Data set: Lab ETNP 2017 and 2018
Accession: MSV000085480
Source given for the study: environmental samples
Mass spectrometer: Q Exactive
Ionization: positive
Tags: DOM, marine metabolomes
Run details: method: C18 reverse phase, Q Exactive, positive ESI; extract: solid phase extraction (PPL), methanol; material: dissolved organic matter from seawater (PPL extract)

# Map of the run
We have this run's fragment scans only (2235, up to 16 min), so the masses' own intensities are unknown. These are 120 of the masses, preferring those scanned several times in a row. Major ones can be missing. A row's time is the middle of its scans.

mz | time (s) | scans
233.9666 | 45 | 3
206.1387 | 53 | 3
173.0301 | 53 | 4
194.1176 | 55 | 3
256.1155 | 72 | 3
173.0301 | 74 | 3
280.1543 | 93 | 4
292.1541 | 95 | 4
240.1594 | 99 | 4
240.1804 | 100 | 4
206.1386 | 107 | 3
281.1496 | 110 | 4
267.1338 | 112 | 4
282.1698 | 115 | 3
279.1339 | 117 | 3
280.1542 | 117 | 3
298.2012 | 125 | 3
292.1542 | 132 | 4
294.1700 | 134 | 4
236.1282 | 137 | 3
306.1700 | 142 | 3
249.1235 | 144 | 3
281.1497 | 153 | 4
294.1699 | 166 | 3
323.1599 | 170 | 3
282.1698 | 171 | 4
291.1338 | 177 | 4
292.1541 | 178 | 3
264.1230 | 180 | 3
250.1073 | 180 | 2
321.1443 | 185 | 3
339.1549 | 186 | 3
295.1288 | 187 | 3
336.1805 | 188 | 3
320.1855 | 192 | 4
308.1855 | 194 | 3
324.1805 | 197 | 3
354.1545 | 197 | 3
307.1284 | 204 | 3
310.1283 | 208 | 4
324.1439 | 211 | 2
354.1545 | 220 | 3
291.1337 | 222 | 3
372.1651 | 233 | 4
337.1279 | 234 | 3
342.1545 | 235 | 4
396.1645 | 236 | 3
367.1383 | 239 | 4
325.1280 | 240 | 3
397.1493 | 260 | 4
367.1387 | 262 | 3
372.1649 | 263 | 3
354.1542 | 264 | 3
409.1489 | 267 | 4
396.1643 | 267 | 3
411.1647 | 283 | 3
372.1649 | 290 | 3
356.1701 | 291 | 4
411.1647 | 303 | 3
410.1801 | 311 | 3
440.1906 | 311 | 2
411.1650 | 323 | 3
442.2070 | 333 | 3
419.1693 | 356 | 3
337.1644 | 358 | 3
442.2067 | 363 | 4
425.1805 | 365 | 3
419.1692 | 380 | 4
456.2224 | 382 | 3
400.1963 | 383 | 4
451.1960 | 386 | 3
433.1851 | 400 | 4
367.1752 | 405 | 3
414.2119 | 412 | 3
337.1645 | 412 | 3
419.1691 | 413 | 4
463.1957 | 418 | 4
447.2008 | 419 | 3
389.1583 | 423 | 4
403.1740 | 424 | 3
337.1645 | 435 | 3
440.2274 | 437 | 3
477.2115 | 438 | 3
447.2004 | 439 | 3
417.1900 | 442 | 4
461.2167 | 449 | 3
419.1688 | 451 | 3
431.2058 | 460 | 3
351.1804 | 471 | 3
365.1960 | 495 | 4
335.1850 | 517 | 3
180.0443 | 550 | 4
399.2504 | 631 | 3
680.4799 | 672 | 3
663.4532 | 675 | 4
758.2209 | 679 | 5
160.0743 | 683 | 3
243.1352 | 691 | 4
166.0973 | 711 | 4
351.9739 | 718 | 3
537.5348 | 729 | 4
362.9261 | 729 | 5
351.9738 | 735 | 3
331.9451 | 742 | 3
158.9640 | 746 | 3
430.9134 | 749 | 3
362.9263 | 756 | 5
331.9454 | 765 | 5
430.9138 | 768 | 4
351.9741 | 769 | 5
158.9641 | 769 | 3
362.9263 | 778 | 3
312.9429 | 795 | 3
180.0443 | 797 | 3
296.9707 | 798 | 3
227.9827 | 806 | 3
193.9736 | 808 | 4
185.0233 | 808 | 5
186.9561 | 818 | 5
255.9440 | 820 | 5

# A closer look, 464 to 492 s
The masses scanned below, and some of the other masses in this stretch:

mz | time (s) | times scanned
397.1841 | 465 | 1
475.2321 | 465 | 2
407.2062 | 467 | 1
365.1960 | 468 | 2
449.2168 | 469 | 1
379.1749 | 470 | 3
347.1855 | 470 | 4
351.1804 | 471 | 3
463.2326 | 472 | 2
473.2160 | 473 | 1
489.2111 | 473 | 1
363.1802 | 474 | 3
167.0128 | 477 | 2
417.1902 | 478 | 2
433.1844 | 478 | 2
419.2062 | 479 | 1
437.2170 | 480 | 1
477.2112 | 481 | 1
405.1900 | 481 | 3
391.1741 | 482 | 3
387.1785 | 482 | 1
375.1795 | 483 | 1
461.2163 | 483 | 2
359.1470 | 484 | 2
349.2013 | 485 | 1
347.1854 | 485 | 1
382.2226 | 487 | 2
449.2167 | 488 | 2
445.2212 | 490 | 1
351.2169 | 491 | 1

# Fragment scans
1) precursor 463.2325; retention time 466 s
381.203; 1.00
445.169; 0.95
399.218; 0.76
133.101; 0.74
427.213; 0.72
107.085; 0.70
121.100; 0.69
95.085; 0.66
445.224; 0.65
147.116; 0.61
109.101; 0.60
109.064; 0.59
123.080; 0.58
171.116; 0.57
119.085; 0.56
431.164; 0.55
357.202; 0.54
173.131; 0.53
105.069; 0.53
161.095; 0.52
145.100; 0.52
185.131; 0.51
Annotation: Composition C25H35O8+; not identified further.

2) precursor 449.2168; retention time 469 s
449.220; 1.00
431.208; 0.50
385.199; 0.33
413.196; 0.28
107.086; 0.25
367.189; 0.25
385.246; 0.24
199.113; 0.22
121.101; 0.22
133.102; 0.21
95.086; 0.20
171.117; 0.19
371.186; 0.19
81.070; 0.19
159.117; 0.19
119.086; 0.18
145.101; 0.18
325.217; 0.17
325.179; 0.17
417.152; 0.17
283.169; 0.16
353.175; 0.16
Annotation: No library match. No formula scored well. Precursor loses 2 H2O to 413.196. Low-mass fragments fit 171.117 C13H15+, 159.117 C12H15+, 145.101 C11H13+, 133.102 C10H13+, 121.101 C9H13+, 119.086 C9H11+, 107.086 C8H11+, 95.086 C7H11+, 81.070 C6H9+.

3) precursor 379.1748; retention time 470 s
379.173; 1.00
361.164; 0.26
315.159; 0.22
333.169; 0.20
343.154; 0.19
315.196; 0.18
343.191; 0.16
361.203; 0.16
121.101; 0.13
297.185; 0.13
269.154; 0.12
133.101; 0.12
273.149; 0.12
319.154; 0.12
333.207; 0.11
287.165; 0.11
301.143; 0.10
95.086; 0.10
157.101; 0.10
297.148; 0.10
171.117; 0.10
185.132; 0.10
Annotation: Likely formula C20H26O7 ([M+H]+, ion C20H27O7+). A better scan would help confirm this. Estimated probability 0.77.
Annotated peaks: 95.086 C7H11+; 121.101 C9H13+; 133.101 C10H13+; 157.101 C12H13+; 171.117 C13H15+; 185.132 C14H17+; 269.154 C18H21O2+; 273.149 C17H21O3+; 287.165 C18H23O3+ (loss of C2H4O4); 297.148 C19H21O3+; 301.143 C18H21O4+ (loss of C2H6O3); 315.159 C19H23O4+ (loss of CH2O2 + H2O); 319.154 C18H23O5+ (loss of C2H4O2); 333.169 C19H25O5+ (loss of CH2O2); 343.154 C20H23O5+ (loss of 2 H2O); 361.164 C20H25O6+ (loss of H2O); 379.173 precursor
Chance of each structure for C20H26O7 [M+H]+: COC1=C(CO)C2CC(=O)OC3CC4CCC(O)C(=O)C4(C)C(C1=O)C32C: 0.06; COC(=O)C1C2C3(CC(O)C(O)C2(C)C(=O)O3)C2CCC3(C)CC12CC3=O: 0.04; not listed: 0.90

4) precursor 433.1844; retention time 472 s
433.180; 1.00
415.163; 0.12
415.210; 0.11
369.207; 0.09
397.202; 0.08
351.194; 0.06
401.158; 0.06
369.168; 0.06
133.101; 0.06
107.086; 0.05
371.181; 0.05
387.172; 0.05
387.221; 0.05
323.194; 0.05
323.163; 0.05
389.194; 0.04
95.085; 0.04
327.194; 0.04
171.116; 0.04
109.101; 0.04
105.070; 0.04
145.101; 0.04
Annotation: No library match. No formula scored well. Precursor loses CH4O to 401.158, CH2O2 + H2O to 369.168. Low-mass fragments fit 145.101 C11H13+, 133.101 C10H13+, 107.086 C8H11+, 105.070 C8H9+, 95.085 C7H11+.

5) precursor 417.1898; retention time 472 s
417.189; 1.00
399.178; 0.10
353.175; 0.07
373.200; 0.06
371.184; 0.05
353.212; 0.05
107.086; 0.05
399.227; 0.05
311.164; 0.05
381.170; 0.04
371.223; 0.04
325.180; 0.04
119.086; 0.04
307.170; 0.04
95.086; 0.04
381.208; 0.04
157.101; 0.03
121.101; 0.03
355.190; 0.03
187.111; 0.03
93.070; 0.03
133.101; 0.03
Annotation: Composition C23H29O7+; not identified further. A better scan would help confirm this. Estimated probability 0.92.
Annotated peaks: 93.070 C7H9+; 95.086 C7H11+; 107.086 C8H11+; 119.086 C9H11+; 121.101 C9H13+; 133.101 C10H13+; 157.101 C12H13+; 187.111 C13H15O+; 307.170 C21H23O2+; 311.164 C20H23O3+; 325.180 C21H25O3+ (loss of C2H4O4); 353.175 C22H25O4+ (loss of CH2O2 + H2O); 355.190 C22H27O4+ (loss of CH2O3); 381.170 C23H25O5+ (loss of 2 H2O); 417.189 precursor

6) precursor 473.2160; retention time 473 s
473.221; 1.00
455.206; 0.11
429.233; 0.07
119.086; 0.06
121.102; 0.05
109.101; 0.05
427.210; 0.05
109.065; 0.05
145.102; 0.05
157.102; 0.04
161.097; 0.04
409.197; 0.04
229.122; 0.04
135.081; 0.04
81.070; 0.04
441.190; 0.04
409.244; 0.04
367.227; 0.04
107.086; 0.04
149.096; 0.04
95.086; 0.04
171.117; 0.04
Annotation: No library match. No formula scored well. Precursor loses H2O to 455.206, CH4O to 441.190, CH2O2 to 427.210. Low-mass fragments fit 171.117 C13H15+, 149.096 C10H13O+, 145.102 C11H13+, 135.081 C9H11O+, 121.102 C9H13+, 119.086 C9H11+, 109.101 C8H13+, 109.065 C7H9O+, 107.086 C8H11+, 95.086 C7H11+, 81.070 C6H9+.

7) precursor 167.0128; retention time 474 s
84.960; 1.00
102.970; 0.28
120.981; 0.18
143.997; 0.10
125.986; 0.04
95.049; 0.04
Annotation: Reads as inorganic or metal-containing ion. Estimated probability 0.80.

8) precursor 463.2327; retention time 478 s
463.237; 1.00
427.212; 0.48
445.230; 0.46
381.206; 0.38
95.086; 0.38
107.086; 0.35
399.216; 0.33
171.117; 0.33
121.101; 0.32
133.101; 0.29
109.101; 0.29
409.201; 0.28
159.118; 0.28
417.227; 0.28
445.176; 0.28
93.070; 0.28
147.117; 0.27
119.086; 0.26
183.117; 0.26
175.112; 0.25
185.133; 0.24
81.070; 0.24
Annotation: Composition C25H35O8+; not identified further. Estimated probability 0.99.
Annotated peaks: 81.070 C6H9+; 93.070 C7H9+; 95.086 C7H11+; 107.086 C8H11+; 109.101 C8H13+; 119.086 C9H11+; 121.101 C9H13+; 133.101 C10H13+; 147.117 C11H15+; 159.118 C12H15+; 171.117 C13H15+; 175.112 C12H15O+; 183.117 C14H15+; 185.133 C14H17+; 381.206 C24H29O4+; 399.216 C24H31O5+ (loss of CH2O2 + H2O); 409.201 C25H29O5+ (loss of 3 H2O); 417.227 C24H33O6+ (loss of CH2O2); 427.212 C25H31O6+ (loss of 2 H2O); 463.237 precursor

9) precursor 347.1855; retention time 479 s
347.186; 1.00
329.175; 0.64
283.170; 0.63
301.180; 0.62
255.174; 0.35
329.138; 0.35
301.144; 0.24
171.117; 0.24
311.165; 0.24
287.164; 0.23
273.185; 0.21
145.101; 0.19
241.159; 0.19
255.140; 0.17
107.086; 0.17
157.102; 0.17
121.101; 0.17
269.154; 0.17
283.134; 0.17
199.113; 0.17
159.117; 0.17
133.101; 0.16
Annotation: Composition C20H27O5+; not identified further. Estimated probability 1.00.
Annotated peaks: 107.086 C8H11+; 121.101 C9H13+; 133.101 C10H13+; 145.101 C11H13+; 157.102 C12H13+; 159.117 C12H15+; 171.117 C13H15+; 199.113 C14H15O+; 241.159 C17H21O+; 255.174 C18H23O+ (loss of C2H4O4); 269.154 C18H21O2+ (loss of C2H6O3); 273.185 C18H25O2+ (loss of C2H2O3); 283.134 C18H19O3+; 283.170 C19H23O2+ (loss of CH2O2 + H2O); 287.164 C18H23O3+ (loss of C2H4O2); 301.144 C18H21O4+ (loss of C2H6O); 301.180 C19H25O3+ (loss of CH2O2); 311.165 C20H23O3+ (loss of 2 H2O); 329.175 C20H25O4+ (loss of H2O); 347.186 precursor

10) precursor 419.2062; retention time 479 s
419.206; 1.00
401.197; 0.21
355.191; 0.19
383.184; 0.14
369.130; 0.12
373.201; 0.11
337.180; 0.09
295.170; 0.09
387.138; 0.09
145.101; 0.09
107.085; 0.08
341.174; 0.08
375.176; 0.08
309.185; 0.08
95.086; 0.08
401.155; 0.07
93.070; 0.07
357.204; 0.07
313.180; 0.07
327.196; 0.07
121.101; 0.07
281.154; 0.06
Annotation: Composition C23H31O7+; not identified further. Estimated probability 0.99.
Annotated peaks: 93.070 C7H9+; 95.086 C7H11+; 107.085 C8H11+; 121.101 C9H13+; 145.101 C11H13+; 281.154 C19H21O2+; 295.170 C20H23O2+; 309.185 C21H25O2+; 313.180 C20H25O3+; 327.196 C21H27O3+ (loss of C2H4O4); 337.180 C22H25O3+; 341.174 C21H25O4+ (loss of C2H6O3); 355.191 C22H27O4+ (loss of CH2O2 + H2O); 373.201 C22H29O5+ (loss of CH2O2); 401.197 C23H29O6+ (loss of H2O); 419.206 precursor

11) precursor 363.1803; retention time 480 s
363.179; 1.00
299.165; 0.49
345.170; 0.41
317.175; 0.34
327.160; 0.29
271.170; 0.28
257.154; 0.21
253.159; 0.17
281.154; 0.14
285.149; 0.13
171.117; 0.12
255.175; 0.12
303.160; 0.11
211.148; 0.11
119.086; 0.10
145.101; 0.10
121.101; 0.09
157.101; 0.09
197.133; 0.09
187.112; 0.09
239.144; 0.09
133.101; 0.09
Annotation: Composition C20H27O6+; not identified further. Estimated probability 1.00.
Annotated peaks: 119.086 C9H11+; 121.101 C9H13+; 133.101 C10H13+; 145.101 C11H13+; 157.101 C12H13+; 171.117 C13H15+; 187.112 C13H15O+; 197.133 C15H17+; 211.148 C16H19+; 253.159 C18H21O+; 255.175 C18H23O+; 257.154 C17H21O2+; 271.170 C18H23O2+ (loss of C2H4O4); 281.154 C19H21O2+; 285.149 C18H21O3+ (loss of C2H6O3); 299.165 C19H23O3+ (loss of CH2O2 + H2O); 303.160 C18H23O4+ (loss of C2H4O2); 317.175 C19H25O4+ (loss of CH2O2); 327.160 C20H23O4+ (loss of 2 H2O); 345.170 C20H25O5+ (loss of H2O); 363.179 precursor

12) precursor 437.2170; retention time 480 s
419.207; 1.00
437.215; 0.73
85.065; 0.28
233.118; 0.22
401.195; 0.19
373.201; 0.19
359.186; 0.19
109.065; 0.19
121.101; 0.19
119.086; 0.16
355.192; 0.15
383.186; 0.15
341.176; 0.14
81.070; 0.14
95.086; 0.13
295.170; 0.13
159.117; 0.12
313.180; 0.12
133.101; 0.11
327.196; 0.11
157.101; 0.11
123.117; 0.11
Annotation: Composition C23H33O8+; not identified further. Estimated probability 0.96.
Annotated peaks: 81.070 C6H9+; 85.065 C5H9O+; 95.086 C7H11+; 109.065 C7H9O+; 119.086 C9H11+; 121.101 C9H13+; 123.117 C9H15+; 133.101 C10H13+; 157.101 C12H13+; 159.117 C12H15+; 233.118 C14H17O3+; 313.180 C20H25O3+; 327.196 C21H27O3+; 341.176 C21H25O4+; 359.186 C21H27O5+ (loss of C2H6O3); 373.201 C22H29O5+ (loss of CH2O2 + H2O); 383.186 C23H27O5+ (loss of 3 H2O); 419.207 C23H31O7+ (loss of H2O); 437.215 precursor

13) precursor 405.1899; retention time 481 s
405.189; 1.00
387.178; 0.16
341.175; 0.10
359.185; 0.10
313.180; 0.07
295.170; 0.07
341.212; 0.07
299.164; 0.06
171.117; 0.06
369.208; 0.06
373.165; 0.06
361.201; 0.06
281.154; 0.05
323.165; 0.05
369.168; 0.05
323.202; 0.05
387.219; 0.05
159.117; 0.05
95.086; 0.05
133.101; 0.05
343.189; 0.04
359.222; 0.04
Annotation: Likely formula C22H28O7 ([M+H]+, ion C22H29O7+). Estimated probability 0.86.
Annotated peaks: 95.086 C7H11+; 133.101 C10H13+; 159.117 C12H15+; 171.117 C13H15+; 281.154 C19H21O2+; 295.170 C20H23O2+; 299.164 C19H23O3+; 313.180 C20H25O3+ (loss of C2H4O4); 323.165 C21H23O3+; 341.175 C21H25O4+ (loss of CH2O2 + H2O); 359.185 C21H27O5+ (loss of CH2O2); 361.201 C21H29O5+ (loss of CO2); 373.165 C21H25O6+ (loss of CH4O); 405.189 precursor

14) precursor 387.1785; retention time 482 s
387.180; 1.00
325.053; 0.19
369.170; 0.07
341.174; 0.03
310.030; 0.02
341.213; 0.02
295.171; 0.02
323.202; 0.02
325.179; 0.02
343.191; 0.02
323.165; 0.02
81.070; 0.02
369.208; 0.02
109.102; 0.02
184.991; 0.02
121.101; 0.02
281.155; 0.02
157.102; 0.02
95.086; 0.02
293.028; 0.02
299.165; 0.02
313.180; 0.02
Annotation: Ion formula probably C22H27O6+. A better scan would help confirm this.

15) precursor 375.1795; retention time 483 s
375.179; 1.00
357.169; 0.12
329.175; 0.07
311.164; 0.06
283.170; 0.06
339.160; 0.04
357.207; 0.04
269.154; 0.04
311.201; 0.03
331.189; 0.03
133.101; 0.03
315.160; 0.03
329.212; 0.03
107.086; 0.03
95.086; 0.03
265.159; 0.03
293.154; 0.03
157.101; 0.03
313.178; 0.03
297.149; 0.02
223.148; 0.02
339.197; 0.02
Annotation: Composition C21H27O6+; not identified further. Estimated probability 1.00.
Annotated peaks: 95.086 C7H11+; 107.086 C8H11+; 133.101 C10H13+; 157.101 C12H13+; 223.148 C17H19+; 265.159 C19H21O+; 269.154 C18H21O2+; 283.170 C19H23O2+ (loss of C2H4O4); 293.154 C20H21O2+; 297.149 C19H21O3+ (loss of C2H6O3); 311.164 C20H23O3+ (loss of CH2O2 + H2O); 315.160 C19H23O4+ (loss of C2H4O2); 329.175 C20H25O4+ (loss of CH2O2); 339.160 C21H23O4+ (loss of 2 H2O); 357.169 C21H25O5+ (loss of H2O); 375.179 precursor

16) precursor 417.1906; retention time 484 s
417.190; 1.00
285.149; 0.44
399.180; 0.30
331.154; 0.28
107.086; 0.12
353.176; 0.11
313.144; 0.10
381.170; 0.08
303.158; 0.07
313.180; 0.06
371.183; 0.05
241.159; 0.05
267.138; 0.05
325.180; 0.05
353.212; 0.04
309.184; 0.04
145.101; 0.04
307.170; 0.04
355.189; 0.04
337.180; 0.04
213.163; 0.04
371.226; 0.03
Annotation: Composition C23H29O7+; not identified further. Estimated probability 0.99.
Annotated peaks: 107.086 C8H11+; 145.101 C11H13+; 213.163 C16H21+; 241.159 C17H21O+; 267.138 C18H19O2+; 285.149 C18H21O3+; 303.158 C18H23O4+; 307.170 C21H23O2+; 309.184 C21H25O2+; 313.144 C19H21O4+; 313.180 C20H25O3+; 325.180 C21H25O3+ (loss of C2H4O4); 331.154 C19H23O5+ (loss of C4H6O2); 337.180 C22H25O3+ (loss of CH4O4); 353.176 C22H25O4+ (loss of CH2O2 + H2O); 381.170 C23H25O5+ (loss of 2 H2O); 399.180 C23H27O6+ (loss of H2O); 417.190 precursor

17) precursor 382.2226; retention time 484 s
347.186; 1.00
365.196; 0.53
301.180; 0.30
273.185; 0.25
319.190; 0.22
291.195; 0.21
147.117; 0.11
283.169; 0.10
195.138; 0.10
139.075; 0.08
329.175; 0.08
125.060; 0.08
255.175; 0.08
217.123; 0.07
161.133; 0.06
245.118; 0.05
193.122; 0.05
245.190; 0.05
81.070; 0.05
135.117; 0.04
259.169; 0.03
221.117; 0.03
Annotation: Likely formula C20H28O6 ([M+NH4]+, ion C20H32NO6+). Estimated probability 0.99.
Annotated peaks: 81.070 C6H9+; 125.060 C7H9O2+; 135.117 C10H15+; 139.075 C8H11O2+; 147.117 C11H15+; 161.133 C12H17+; 193.122 C12H17O2+; 195.138 C12H19O2+; 217.123 C14H17O2+; 245.190 C17H25O+; 255.175 C18H23O+; 273.185 C18H25O2+; 283.169 C19H23O2+; 291.195 C18H27O3+ (loss of C2H5NO3); 301.180 C19H25O3+; 319.190 C19H27O4+ (loss of CH5NO2); 329.175 C20H25O4+ (loss of 2 H2O + NH3); 347.186 C20H27O5+ (loss of H2O + NH3); 365.196 C20H29O6+ (loss of NH3)

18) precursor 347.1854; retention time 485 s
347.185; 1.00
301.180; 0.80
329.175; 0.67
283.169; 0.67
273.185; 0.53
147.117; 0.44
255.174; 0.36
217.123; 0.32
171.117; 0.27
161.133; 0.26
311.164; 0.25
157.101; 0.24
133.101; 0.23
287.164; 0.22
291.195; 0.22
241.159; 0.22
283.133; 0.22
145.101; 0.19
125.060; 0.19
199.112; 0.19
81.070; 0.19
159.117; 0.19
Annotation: Composition C20H27O5+; not identified further. Estimated probability 1.00.
Annotated peaks: 81.070 C6H9+; 125.060 C7H9O2+; 133.101 C10H13+; 145.101 C11H13+; 147.117 C11H15+; 157.101 C12H13+; 159.117 C12H15+; 161.133 C12H17+; 171.117 C13H15+; 199.112 C14H15O+; 217.123 C14H17O2+; 241.159 C17H21O+; 255.174 C18H23O+ (loss of C2H4O4); 273.185 C18H25O2+ (loss of C2H2O3); 283.133 C18H19O3+; 283.169 C19H23O2+ (loss of CH2O2 + H2O); 287.164 C18H23O3+ (loss of C2H4O2); 291.195 C18H27O3+ (loss of C2O2); 301.180 C19H25O3+ (loss of CH2O2); 311.164 C20H23O3+ (loss of 2 H2O); 329.175 C20H25O4+ (loss of H2O); 347.185 precursor

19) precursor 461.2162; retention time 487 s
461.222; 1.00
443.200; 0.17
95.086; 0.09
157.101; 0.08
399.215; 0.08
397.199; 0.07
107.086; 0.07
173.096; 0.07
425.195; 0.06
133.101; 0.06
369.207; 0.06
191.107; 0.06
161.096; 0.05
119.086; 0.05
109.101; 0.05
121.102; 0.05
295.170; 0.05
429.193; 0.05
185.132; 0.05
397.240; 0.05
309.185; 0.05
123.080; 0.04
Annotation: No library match. No formula scored well. Precursor loses 2 H2O to 425.195. Low-mass fragments fit 157.101 C12H13+, 133.101 C10H13+, 123.080 C8H11O+, 121.102 C9H13+, 119.086 C9H11+, 109.101 C8H13+, 107.086 C8H11+, 95.086 C7H11+.

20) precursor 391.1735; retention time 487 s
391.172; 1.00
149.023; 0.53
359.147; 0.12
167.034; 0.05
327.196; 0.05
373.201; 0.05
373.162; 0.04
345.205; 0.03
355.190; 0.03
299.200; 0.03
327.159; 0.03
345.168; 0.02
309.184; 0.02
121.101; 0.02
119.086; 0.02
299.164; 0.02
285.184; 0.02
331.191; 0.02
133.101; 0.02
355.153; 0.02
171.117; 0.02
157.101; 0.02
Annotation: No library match. Candidate ion formulas, none certain: C19H28NaO7+, score 0.09. Precursor loses CH4O to 359.147.

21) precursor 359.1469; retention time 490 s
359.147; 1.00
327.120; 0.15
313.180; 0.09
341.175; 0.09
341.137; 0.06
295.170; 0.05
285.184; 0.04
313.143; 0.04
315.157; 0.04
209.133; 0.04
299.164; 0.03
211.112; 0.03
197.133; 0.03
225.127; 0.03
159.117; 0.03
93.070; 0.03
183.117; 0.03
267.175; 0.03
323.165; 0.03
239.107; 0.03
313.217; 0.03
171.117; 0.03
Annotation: Reads as calcium adduct ion (CaC18H27N2OS+). Estimated probability 0.56.

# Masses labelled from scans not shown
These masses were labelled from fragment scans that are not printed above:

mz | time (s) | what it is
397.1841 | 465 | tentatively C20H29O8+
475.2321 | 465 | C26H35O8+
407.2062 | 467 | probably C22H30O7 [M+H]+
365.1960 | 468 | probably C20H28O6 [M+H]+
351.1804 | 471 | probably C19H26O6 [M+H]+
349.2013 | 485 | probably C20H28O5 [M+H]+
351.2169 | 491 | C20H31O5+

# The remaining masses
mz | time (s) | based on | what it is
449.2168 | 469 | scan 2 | unassigned
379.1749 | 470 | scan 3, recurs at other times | probably C20H26O7 [M+H]+ (perhaps background, or a peak's tail)
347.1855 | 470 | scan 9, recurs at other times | C20H27O5+ (perhaps background, or a peak's tail)
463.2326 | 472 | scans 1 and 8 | probably C25H35O8+
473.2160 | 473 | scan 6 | unassigned
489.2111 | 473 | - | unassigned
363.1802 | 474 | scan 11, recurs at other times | C20H27O6+ (perhaps background, or a peak's tail)
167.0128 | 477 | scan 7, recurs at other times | probably an inorganic or metal-containing ion (perhaps background, or a peak's tail)
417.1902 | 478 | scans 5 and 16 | probably C23H29O7+
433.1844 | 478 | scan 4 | unassigned
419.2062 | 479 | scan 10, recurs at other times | C23H31O7+ (perhaps background, or a peak's tail)
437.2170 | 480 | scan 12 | C23H33O8+
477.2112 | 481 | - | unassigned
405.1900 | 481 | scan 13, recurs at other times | probably C22H28O7 [M+H]+ (perhaps background, or a peak's tail)
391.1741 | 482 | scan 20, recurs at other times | unassigned (perhaps background, or a peak's tail)
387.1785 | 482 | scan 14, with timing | tentatively C22H27O6+, though it may just be [M+Na]+ of the molecule that gives 382.2226 (C20H28O6)
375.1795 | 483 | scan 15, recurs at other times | C21H27O6+ (perhaps background, or a peak's tail)
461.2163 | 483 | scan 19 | unassigned
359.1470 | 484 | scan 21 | probably a calcium adduct ion
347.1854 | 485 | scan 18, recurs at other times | C20H27O5+ (perhaps background, or a peak's tail)
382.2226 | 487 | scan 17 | probably C20H28O6 [M+NH4]+
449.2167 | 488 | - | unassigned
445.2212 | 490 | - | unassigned